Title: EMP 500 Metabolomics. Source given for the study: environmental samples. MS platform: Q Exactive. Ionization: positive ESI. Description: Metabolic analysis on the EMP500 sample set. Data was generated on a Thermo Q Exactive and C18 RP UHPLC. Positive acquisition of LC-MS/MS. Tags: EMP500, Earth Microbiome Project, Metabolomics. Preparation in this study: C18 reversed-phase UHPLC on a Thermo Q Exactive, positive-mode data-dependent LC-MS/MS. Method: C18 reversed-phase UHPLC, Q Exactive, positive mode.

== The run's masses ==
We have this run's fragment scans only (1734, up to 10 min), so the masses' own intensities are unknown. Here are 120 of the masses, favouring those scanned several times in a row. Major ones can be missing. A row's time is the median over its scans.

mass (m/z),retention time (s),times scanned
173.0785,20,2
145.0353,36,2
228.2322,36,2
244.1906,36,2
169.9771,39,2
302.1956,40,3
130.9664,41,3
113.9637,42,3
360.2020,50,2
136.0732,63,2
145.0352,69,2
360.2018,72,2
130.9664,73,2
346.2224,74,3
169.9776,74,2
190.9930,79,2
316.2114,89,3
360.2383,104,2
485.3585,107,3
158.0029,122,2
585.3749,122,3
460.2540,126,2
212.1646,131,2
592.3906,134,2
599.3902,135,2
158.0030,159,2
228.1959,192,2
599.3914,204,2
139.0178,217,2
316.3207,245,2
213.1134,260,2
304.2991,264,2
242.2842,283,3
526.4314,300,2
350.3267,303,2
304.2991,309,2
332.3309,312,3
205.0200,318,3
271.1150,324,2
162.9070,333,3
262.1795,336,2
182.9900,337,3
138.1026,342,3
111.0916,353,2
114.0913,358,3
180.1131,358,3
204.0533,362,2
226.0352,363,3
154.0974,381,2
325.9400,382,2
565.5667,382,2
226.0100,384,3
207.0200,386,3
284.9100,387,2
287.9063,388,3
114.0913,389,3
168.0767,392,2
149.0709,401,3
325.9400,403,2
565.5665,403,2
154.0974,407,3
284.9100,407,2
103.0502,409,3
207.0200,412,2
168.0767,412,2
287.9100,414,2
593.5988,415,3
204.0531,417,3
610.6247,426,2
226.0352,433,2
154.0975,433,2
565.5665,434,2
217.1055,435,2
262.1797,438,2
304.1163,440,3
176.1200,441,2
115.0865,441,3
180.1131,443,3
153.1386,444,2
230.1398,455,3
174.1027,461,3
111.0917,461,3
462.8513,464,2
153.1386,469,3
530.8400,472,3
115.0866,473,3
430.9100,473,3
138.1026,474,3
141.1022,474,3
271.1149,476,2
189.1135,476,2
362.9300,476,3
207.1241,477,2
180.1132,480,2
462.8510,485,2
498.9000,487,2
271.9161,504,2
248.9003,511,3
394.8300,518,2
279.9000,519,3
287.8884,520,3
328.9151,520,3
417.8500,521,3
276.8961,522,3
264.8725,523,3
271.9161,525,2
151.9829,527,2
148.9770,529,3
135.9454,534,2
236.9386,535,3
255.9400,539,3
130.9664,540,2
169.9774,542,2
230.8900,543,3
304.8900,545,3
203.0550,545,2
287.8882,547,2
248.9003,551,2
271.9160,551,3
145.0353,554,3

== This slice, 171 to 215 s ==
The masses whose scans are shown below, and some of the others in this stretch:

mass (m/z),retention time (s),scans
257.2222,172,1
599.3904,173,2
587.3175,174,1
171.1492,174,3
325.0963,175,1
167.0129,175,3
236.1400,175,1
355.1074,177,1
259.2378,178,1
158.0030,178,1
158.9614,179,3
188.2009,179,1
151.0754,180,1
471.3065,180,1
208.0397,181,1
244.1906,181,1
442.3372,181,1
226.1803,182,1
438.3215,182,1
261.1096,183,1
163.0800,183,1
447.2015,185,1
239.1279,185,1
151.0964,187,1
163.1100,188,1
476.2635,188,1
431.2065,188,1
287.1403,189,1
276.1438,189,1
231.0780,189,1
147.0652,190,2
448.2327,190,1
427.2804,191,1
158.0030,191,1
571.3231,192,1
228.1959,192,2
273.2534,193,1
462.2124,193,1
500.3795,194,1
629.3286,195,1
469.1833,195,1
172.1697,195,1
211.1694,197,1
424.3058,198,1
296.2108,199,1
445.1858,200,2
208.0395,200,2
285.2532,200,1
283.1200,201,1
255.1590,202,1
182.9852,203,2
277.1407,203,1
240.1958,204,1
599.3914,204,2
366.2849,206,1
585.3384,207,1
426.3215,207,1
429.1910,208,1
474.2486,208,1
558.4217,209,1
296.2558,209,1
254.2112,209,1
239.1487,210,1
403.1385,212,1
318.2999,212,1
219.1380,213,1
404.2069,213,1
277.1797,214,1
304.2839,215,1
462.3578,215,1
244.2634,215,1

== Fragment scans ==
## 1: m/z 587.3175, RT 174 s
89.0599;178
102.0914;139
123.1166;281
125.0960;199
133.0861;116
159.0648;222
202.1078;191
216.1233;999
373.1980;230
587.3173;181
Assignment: By mass alone: 123.1166 C9H15+, 89.0599 C4H9O2+. Formula candidates: C28H47N2O11+, score 0.22. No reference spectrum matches.

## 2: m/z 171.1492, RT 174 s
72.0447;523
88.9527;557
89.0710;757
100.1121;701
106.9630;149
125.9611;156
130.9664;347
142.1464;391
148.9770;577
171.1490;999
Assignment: Likely formula C9H18N2O ([M+H]+, ion C9H19N2O+). Confidence 0.90.
Ranked candidates for C9H18N2O [M+H]+: 3-Cyclohexyl-1,1-dimethylurea, CN(C)C(=O)NC1CCCCC1: 33%; 1-Cyclohexyl-3-ethylurea, CCNC(=O)NC1CCCCC1: 4%; other: 63%
Fragment ions: 72.0447: C3H6NO+; 89.0710: C3H9N2O+; 100.1121: C6H14N+; 171.1490: C9H19N2O+ precursor

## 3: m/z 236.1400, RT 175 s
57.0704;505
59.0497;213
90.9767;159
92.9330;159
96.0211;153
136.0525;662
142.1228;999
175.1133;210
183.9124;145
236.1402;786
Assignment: Tentative composition C11H23ClNO2+. A better scan would help confirm this. Confidence 0.68.
Ranked candidates for C11H22ClNO2 [M+H]+: CC1(C)CC(O)CC(C)(C)N1OCCCl (in silico): 12%; other: 88%
Fragment ions: 57.0704: C4H9+; 59.0497: C3H7O+; 96.0211: C2H7ClNO+; 136.0525: C5H11ClNO+; 142.1228: C8H16NO+; 236.1402: C11H23ClNO2+ precursor

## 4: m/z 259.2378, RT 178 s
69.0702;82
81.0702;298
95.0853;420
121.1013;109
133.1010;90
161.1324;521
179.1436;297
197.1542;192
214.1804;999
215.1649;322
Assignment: Likely formula C14H30N2O2 ([M+H]+, ion C14H31N2O2+). A better scan would help confirm this. Confidence 0.75.
Fragment ions: 69.0702: C5H9+; 81.0702: C6H9+; 95.0853: C7H11+; 121.1013: C9H13+; 133.1010: C10H13+; 214.1804: C12H24NO2+

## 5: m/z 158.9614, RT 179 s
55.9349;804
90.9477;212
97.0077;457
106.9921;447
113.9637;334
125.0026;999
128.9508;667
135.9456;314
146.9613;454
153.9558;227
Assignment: Reads as salt cluster ion. Confidence 0.80.

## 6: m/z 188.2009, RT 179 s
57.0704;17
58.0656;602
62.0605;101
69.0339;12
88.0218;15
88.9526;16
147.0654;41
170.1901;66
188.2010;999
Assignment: Likely formula C11H25NO ([M+H]+, ion C11H26NO+). Confidence 0.85.
Fragment ions: 58.0656: C3H8N+; 62.0605: C2H8NO+; 170.1901: C11H24N+; 188.2010: C11H26NO+ precursor

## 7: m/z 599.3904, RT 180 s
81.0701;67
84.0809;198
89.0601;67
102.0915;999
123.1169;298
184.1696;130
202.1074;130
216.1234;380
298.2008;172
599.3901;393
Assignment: By mass alone: 123.1169 C9H15+, 102.0915 C5H12NO+, 89.0601 C4H9O2+, 84.0809 C5H10N+, 81.0701 C6H9+. Formula candidates: C31H55N2O9+, score 0.47. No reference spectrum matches.

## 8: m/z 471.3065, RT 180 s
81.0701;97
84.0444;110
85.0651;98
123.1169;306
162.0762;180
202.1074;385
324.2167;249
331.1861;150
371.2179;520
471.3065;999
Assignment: Tentative composition C24H43N2O7+. Confidence 0.78.
Fragment ions: 81.0701: C6H9+; 84.0444: C4H6NO+; 85.0651: C5H9O+; 123.1169: C9H15+; 162.0762: C6H12NO4+; 202.1074: C9H16NO4+; 324.2167: C18H30NO4+; 331.1861: C15H27N2O6+; 371.2179: C18H31N2O6+; 471.3065: C24H43N2O7+ precursor

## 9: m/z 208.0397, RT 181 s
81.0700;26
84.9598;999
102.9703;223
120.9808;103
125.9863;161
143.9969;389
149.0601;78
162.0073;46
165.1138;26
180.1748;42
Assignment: Probably not a sample metabolite as such: calcium adduct ion, CaC7H10N3O2+. Confidence 0.80.

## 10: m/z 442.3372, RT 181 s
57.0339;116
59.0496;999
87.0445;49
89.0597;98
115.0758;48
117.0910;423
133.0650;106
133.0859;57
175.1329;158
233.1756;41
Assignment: [M+NH4]+ of C21H44O8, probably PPG (7), CC(O)COC(C)COC(C)COC(C)COC(C)COC(C)COC(C)CO. Confidence 0.85. Likely class: Organooxygen compounds.
Ranked candidates for C21H44O8 [M+NH4]+: PPG (7), CC(O)COC(C)COC(C)COC(C)COC(C)COC(C)COC(C)CO: 85%; CC(O)COCC(C)OCC(C)OCC(C)OCC(C)OCC(C)OCC(C)O: 3%; other: 12%
Fragment ions: 57.0339: C3H5O+; 59.0496: C3H7O+; 87.0445: C4H7O2+; 89.0597: C4H9O2+; 115.0758: C6H11O2+; 117.0910: C6H13O2+; 133.0650: C9H9O+; 133.0859: C6H13O3+; 175.1329: C9H19O3+; 233.1756: C12H25O4+

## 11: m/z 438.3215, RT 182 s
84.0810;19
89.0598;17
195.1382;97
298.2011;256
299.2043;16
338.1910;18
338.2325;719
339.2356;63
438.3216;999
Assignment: Tentative composition C25H44NO5+. A better scan would help confirm this. Confidence 0.80.
Fragment ions: 195.1382: C12H19O2+; 298.2011: C16H28NO4+; 338.2325: C19H32NO4+; 438.3216: C25H44NO5+ precursor

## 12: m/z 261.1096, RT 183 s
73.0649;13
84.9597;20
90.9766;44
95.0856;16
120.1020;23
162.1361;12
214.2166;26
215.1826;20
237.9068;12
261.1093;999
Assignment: Tentative composition C13H18NaO4+. A better scan would help confirm this.

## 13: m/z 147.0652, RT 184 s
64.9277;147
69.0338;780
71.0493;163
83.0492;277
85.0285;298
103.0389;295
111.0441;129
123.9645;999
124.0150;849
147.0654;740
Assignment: The ion is C6H11O4+.

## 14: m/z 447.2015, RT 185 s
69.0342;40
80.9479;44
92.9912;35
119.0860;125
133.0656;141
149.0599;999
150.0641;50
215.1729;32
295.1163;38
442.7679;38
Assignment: Tentative composition C24H31O8+. Confidence 0.87.
Ranked candidates for C24H30O8 [M+H]+: O=Cc1ccccc1OCCOCCOCCOCCOCCOc1ccccc1C=O: 20%; other: 80%
Fragment ions: 119.0860: C9H11+; 133.0656: C9H9O+; 149.0599: C9H9O2+

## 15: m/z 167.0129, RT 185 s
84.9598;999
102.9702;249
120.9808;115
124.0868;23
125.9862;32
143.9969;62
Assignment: Reads as inorganic or metal-containing ion. Confidence 0.80.

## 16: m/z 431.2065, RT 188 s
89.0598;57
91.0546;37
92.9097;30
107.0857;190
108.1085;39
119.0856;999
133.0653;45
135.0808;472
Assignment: The ion is C24H31O7+. Confidence 0.98.
Fragment ions: 107.0857: C8H11+; 119.0856: C9H11+; 133.0653: C9H9O+; 135.0808: C9H11O+

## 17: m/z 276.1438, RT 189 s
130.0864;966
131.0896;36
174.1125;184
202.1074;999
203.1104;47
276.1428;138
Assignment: Tentative composition C12H22NO6+. Confidence 0.73.
Ranked candidates for C12H21NO6 [M+H]+: methyl 3-[bis(3-methoxy-3-oxopropyl)amino]propanoate, COC(=O)CCN(CCC(=O)OC)CCC(=O)OC: 14%; other: 86%
Fragment ions: 130.0864: C6H12NO2+; 174.1125: C8H16NO3+; 202.1074: C9H16NO4+; 276.1428: C12H22NO6+ precursor

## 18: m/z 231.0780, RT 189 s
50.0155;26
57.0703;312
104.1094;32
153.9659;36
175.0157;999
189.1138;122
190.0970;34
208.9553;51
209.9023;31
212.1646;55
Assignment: Likely formula C10H15O4P ([M+H]+, ion C10H16O4P+). Confidence 0.90.
Ranked candidates for C10H15O4P [M+H]+: (4-tert-butylphenyl) dihydrogen phosphate, CC(C)(C)c1ccc(OP(=O)(O)O)cc1: 10%; other: 90%
Fragment ions: 57.0703: C4H9+; 175.0157: C6H8O4P+

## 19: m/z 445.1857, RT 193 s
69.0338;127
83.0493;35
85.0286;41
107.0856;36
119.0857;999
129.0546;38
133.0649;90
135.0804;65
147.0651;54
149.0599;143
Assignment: The ion is C24H29O8+. Confidence 0.99.
Fragment ions: 69.0338: C4H5O+; 85.0286: C4H5O2+; 119.0857: C9H11+; 133.0649: C9H9O+; 135.0804: C9H11O+; 147.0651: C6H11O4+; 149.0599: C9H9O2+

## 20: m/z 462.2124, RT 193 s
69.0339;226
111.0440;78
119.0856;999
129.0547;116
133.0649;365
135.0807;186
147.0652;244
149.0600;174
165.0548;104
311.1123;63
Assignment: Likely formula C24H28O8 ([M+NH4]+, ion C24H32NO8+). Confidence 0.99.
Fragment ions: 69.0339: C4H5O+; 111.0440: C6H7O2+; 119.0856: C9H11+; 129.0547: C6H9O3+; 133.0649: C9H9O+; 135.0807: C9H11O+; 147.0652: C6H11O4+; 149.0600: C9H9O2+; 165.0548: C9H9O3+; 311.1123: C15H19O7+

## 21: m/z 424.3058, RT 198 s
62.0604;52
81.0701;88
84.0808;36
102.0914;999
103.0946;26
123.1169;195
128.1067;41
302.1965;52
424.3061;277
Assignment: The ion is C24H42NO5+. Confidence 0.99.
Fragment ions: 62.0604: C2H8NO+; 81.0701: C6H9+; 102.0914: C5H12NO+; 123.1169: C9H15+; 128.1067: C7H14NO+; 302.1965: C15H28NO5+; 424.3061: C24H42NO5+ precursor

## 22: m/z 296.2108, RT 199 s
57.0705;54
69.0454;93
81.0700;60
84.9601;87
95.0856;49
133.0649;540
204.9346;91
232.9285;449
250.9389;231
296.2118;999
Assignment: By mass alone: 95.0856 C7H11+, 81.0700 C6H9+, 69.0454 C3H5N2+, 57.0705 C4H9+. No confident formula. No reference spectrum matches.

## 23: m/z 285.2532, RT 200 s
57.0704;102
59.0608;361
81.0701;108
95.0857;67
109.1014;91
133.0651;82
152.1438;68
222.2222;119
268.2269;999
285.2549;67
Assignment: The ion is C16H33N2O2+. Confidence 0.94.
Ranked candidates for C16H29NO2 [M+NH4]+: 15-cyanopentadecanoic acid, N#CCCCCCCCCCCCCCCC(=O)O: 18%; other: 82%
Fragment ions: 57.0704: C4H9+; 59.0608: C2H7N2+; 81.0701: C6H9+; 95.0857: C7H11+; 109.1014: C8H13+; 133.0651: C9H9O+; 152.1438: C10H18N+; 222.2222: C15H28N+; 268.2269: C16H30NO2+; 285.2549: C16H33N2O2+ precursor

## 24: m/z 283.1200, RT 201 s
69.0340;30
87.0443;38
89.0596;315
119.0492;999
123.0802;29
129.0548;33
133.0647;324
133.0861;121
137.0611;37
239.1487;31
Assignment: Formula candidates: C11H23O6S+, score 0.55. The first would be C11H22O6S as [M+H]+. If C11H23O6S+: peaks explained: 133.0861 C6H13O3+, 133.0647 C9H9O+, 119.0492 C8H7O+, 89.0596 C4H9O2+. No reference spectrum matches.

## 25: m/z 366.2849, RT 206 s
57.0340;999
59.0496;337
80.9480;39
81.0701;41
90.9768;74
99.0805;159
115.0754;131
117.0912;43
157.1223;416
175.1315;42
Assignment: Likely formula C18H36O6 ([M+NH4]+, ion C18H40NO6+). Confidence 0.98.
Ranked candidates for C18H36O6 [M+NH4]+: C=CCOCC(C)OCC(C)OCC(C)OCC(C)OCC(C)O: 38%; C=CCOC(C)COC(C)COC(C)COC(C)COC(C)CO: 17%; CC1COC(C)COC(C)COC(C)COC(C)COC(C)CO1: 16%; other: 29%
Fragment ions: 57.0340: C3H5O+; 59.0496: C3H7O+; 81.0701: C6H9+; 99.0805: C6H11O+; 115.0754: C6H11O2+; 117.0912: C6H13O2+; 157.1223: C9H17O2+

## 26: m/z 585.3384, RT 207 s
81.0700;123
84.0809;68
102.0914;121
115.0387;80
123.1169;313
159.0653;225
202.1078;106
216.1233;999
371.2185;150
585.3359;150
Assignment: Tentative composition C29H49N2O10+. Confidence 0.58.
Fragment ions: 81.0700: C6H9+; 84.0809: C5H10N+; 102.0914: C5H12NO+; 115.0387: C5H7O3+; 123.1169: C9H15+; 159.0653: C7H11O4+; 202.1078: C9H16NO4+; 216.1233: C10H18NO4+; 371.2185: C18H31N2O6+; 585.3359: C29H49N2O10+ precursor

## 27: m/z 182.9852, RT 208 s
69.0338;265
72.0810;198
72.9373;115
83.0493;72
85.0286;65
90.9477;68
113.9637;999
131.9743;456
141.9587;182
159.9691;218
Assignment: Reads as inorganic or metal-containing ion. Confidence 0.80.

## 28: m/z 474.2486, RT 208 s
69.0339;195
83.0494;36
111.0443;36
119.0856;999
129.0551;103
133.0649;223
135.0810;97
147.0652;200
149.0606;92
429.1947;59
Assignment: Formula candidates: C26H36NO7+, score 0.79. If C26H36NO7+: assigned product ions: 149.0606 C9H9O2+, 147.0652 C6H11O4+, 135.0810 C9H11O+, 133.0649 C9H9O+, 129.0551 C6H9O3+, 119.0856 C9H11+, 69.0339 C4H5O+. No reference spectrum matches.

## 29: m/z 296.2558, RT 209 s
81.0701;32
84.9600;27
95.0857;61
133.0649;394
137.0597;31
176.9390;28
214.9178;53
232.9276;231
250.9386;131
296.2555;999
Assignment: By mass alone: 95.0857 C7H11+, 81.0701 C6H9+. No confident formula. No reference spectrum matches.

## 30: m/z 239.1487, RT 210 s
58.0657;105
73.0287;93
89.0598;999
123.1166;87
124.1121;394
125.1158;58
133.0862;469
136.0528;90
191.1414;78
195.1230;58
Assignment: Tentatively pentaethylene glycol, OCCOCCOCCOCCOCCO (C10H22O6, [M+H]+). A better scan would help confirm this. Confidence 0.61.
Ranked candidates for C10H22O6 [M+H]+: pentaethylene glycol, OCCOCCOCCOCCOCCO: 61%; 4-[2-[2-(2-hydroxyethoxy)ethoxy]ethoxy]butane-1,3-diol, OCCOCCOCCOCC(O)CCO: 3%; other: 36%
Fragment ions: 73.0287: C3H5O2+; 89.0598: C4H9O2+; 123.1166: C9H15+; 133.0862: C6H13O3+; 195.1230: C8H19O5+

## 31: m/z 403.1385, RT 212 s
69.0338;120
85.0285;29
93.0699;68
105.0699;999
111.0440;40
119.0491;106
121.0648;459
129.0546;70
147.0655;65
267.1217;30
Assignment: Ion C21H23O8+; neutral C21H22O8, RDBE 11; structure open.
Fragment ions: 69.0338: C4H5O+; 93.0699: C7H9+; 105.0699: C8H9+; 119.0491: C8H7O+; 121.0648: C8H9O+; 129.0546: C6H9O3+; 147.0655: C6H11O4+

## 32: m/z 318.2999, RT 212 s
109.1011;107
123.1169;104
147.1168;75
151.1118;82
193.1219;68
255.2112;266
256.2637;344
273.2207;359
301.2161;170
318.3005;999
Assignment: The ion is C18H40NO3+.

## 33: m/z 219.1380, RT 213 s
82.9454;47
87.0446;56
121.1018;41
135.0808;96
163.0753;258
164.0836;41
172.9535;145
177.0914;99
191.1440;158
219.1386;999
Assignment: Tentative composition C14H19O2+. Confidence 0.86.
Fragment ions: 87.0446: C4H7O2+; 121.1018: C9H13+; 135.0808: C9H11O+; 163.0753: C10H11O2+; 164.0836: C10H12O2+•; 177.0914: C11H13O2+; 191.1440: C13H19O+; 219.1386: C14H19O2+ precursor

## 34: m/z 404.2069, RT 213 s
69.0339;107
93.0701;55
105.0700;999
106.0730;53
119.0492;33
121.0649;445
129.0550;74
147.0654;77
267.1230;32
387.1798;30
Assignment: Likely formula C22H26O6 ([M+NH4]+, ion C22H30NO6+). Confidence 0.97.
Ranked candidates for C22H26O6 [M+NH4]+: Cc1ccc(C2OC3COC(c4ccc(C)cc4)OC3C(C(O)CO)O2)cc1: 47%; Cc1ccc(C2OCC(C(O)C(O)C3COC(c4ccc(C)cc4)O3)O2)cc1: 9%; Cc1ccccc1C1OC2COC(c3ccccc3C)OC2C(C(O)CO)O1: 4%; Cc1ccc(C2OCC(C3OC(c4ccc(C)cc4)OC3C(O)CO)O2)cc1: 3%; other: 37%
Fragment ions: 69.0339: C4H5O+; 93.0701: C7H9+; 105.0700: C8H9+; 121.0649: C8H9O+; 129.0550: C6H9O3+; 147.0654: C6H11O4+

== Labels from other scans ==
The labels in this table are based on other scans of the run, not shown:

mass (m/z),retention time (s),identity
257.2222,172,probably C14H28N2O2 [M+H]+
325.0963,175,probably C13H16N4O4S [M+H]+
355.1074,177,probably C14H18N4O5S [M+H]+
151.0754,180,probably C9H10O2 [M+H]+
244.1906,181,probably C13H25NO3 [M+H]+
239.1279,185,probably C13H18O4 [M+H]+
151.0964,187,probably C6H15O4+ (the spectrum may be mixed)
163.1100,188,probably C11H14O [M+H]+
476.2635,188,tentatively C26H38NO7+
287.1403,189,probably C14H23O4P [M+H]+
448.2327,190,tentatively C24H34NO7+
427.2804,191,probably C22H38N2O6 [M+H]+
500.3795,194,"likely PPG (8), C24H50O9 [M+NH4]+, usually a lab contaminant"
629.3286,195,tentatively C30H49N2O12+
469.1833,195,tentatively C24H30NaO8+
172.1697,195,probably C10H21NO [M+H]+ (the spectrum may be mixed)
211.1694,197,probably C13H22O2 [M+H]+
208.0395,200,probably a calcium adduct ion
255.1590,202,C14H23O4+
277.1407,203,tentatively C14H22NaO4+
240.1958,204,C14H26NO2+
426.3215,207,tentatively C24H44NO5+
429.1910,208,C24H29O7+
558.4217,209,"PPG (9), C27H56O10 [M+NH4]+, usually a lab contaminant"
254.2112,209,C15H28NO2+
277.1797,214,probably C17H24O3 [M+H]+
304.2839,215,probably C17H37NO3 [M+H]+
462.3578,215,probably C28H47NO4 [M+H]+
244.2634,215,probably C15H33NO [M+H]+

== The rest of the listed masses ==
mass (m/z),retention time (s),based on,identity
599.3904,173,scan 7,no label
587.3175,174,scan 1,no label
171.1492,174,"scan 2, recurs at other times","probably C9H18N2O [M+H]+ (perhaps background, or a peak's tail)"
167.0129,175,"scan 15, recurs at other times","probably an inorganic or metal-containing ion (perhaps background, or a peak's tail)"
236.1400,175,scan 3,tentatively C11H23ClNO2+
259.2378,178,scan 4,probably C14H30N2O2 [M+H]+
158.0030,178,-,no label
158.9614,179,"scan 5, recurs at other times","probably a salt cluster ion (perhaps background, or a peak's tail)"
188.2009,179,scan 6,probably C11H25NO [M+H]+
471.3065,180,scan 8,tentatively C24H43N2O7+
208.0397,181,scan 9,probably a calcium adduct ion
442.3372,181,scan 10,"likely PPG (7), C21H44O8 [M+NH4]+, usually a lab contaminant"
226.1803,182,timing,probably [M+H-H2O]+ of the molecule that gives 244.1906 (C13H25NO3)
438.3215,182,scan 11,tentatively C25H44NO5+
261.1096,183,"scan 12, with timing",probably [M+Na]+ of the molecule that gives 239.1279 (C13H18O4)
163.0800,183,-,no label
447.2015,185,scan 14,tentatively C24H31O8+
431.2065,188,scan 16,C24H31O7+
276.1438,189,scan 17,tentatively C12H22NO6+
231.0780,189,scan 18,probably C10H15O4P [M+H]+
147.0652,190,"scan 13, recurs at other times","probably C6H11O4+ (perhaps background, or a peak's tail)"
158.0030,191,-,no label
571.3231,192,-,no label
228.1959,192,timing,probably [M+NH4]+ of the molecule that gives 211.1694 (C13H22O2)
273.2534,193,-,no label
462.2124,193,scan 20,probably C24H28O8 [M+NH4]+
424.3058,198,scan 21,C24H42NO5+
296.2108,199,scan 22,no label
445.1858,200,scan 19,C24H29O8+
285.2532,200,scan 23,C16H33N2O2+
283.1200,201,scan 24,no label
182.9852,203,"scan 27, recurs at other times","probably an inorganic or metal-containing ion (perhaps background, or a peak's tail)"
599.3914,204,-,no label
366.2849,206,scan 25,probably C18H36O6 [M+NH4]+
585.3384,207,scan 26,tentatively C29H49N2O10+
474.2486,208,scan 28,no label
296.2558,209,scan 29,no label
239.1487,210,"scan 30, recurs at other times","tentatively pentaethylene glycol, C10H22O6 [M+H]+, usually a lab contaminant (perhaps background, or a peak's tail)"
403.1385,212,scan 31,C21H23O8+
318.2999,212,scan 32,probably C18H40NO3+
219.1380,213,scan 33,tentatively C14H19O2+
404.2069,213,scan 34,probably C22H26O6 [M+NH4]+

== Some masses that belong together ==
- At 181 s, 2 masses probably come from one molecule, C13H25NO3: 244.1906 [M+H]+ and 226.1803 [M+H-H2O]+.
- At 185 s, 2 masses probably come from one molecule, C13H18O4: 239.1279 [M+H]+ and 261.1096 [M+Na]+.
- At 197 s, 2 masses probably come from one molecule, C13H22O2: 211.1694 [M+H]+ and 228.1959 [M+NH4]+.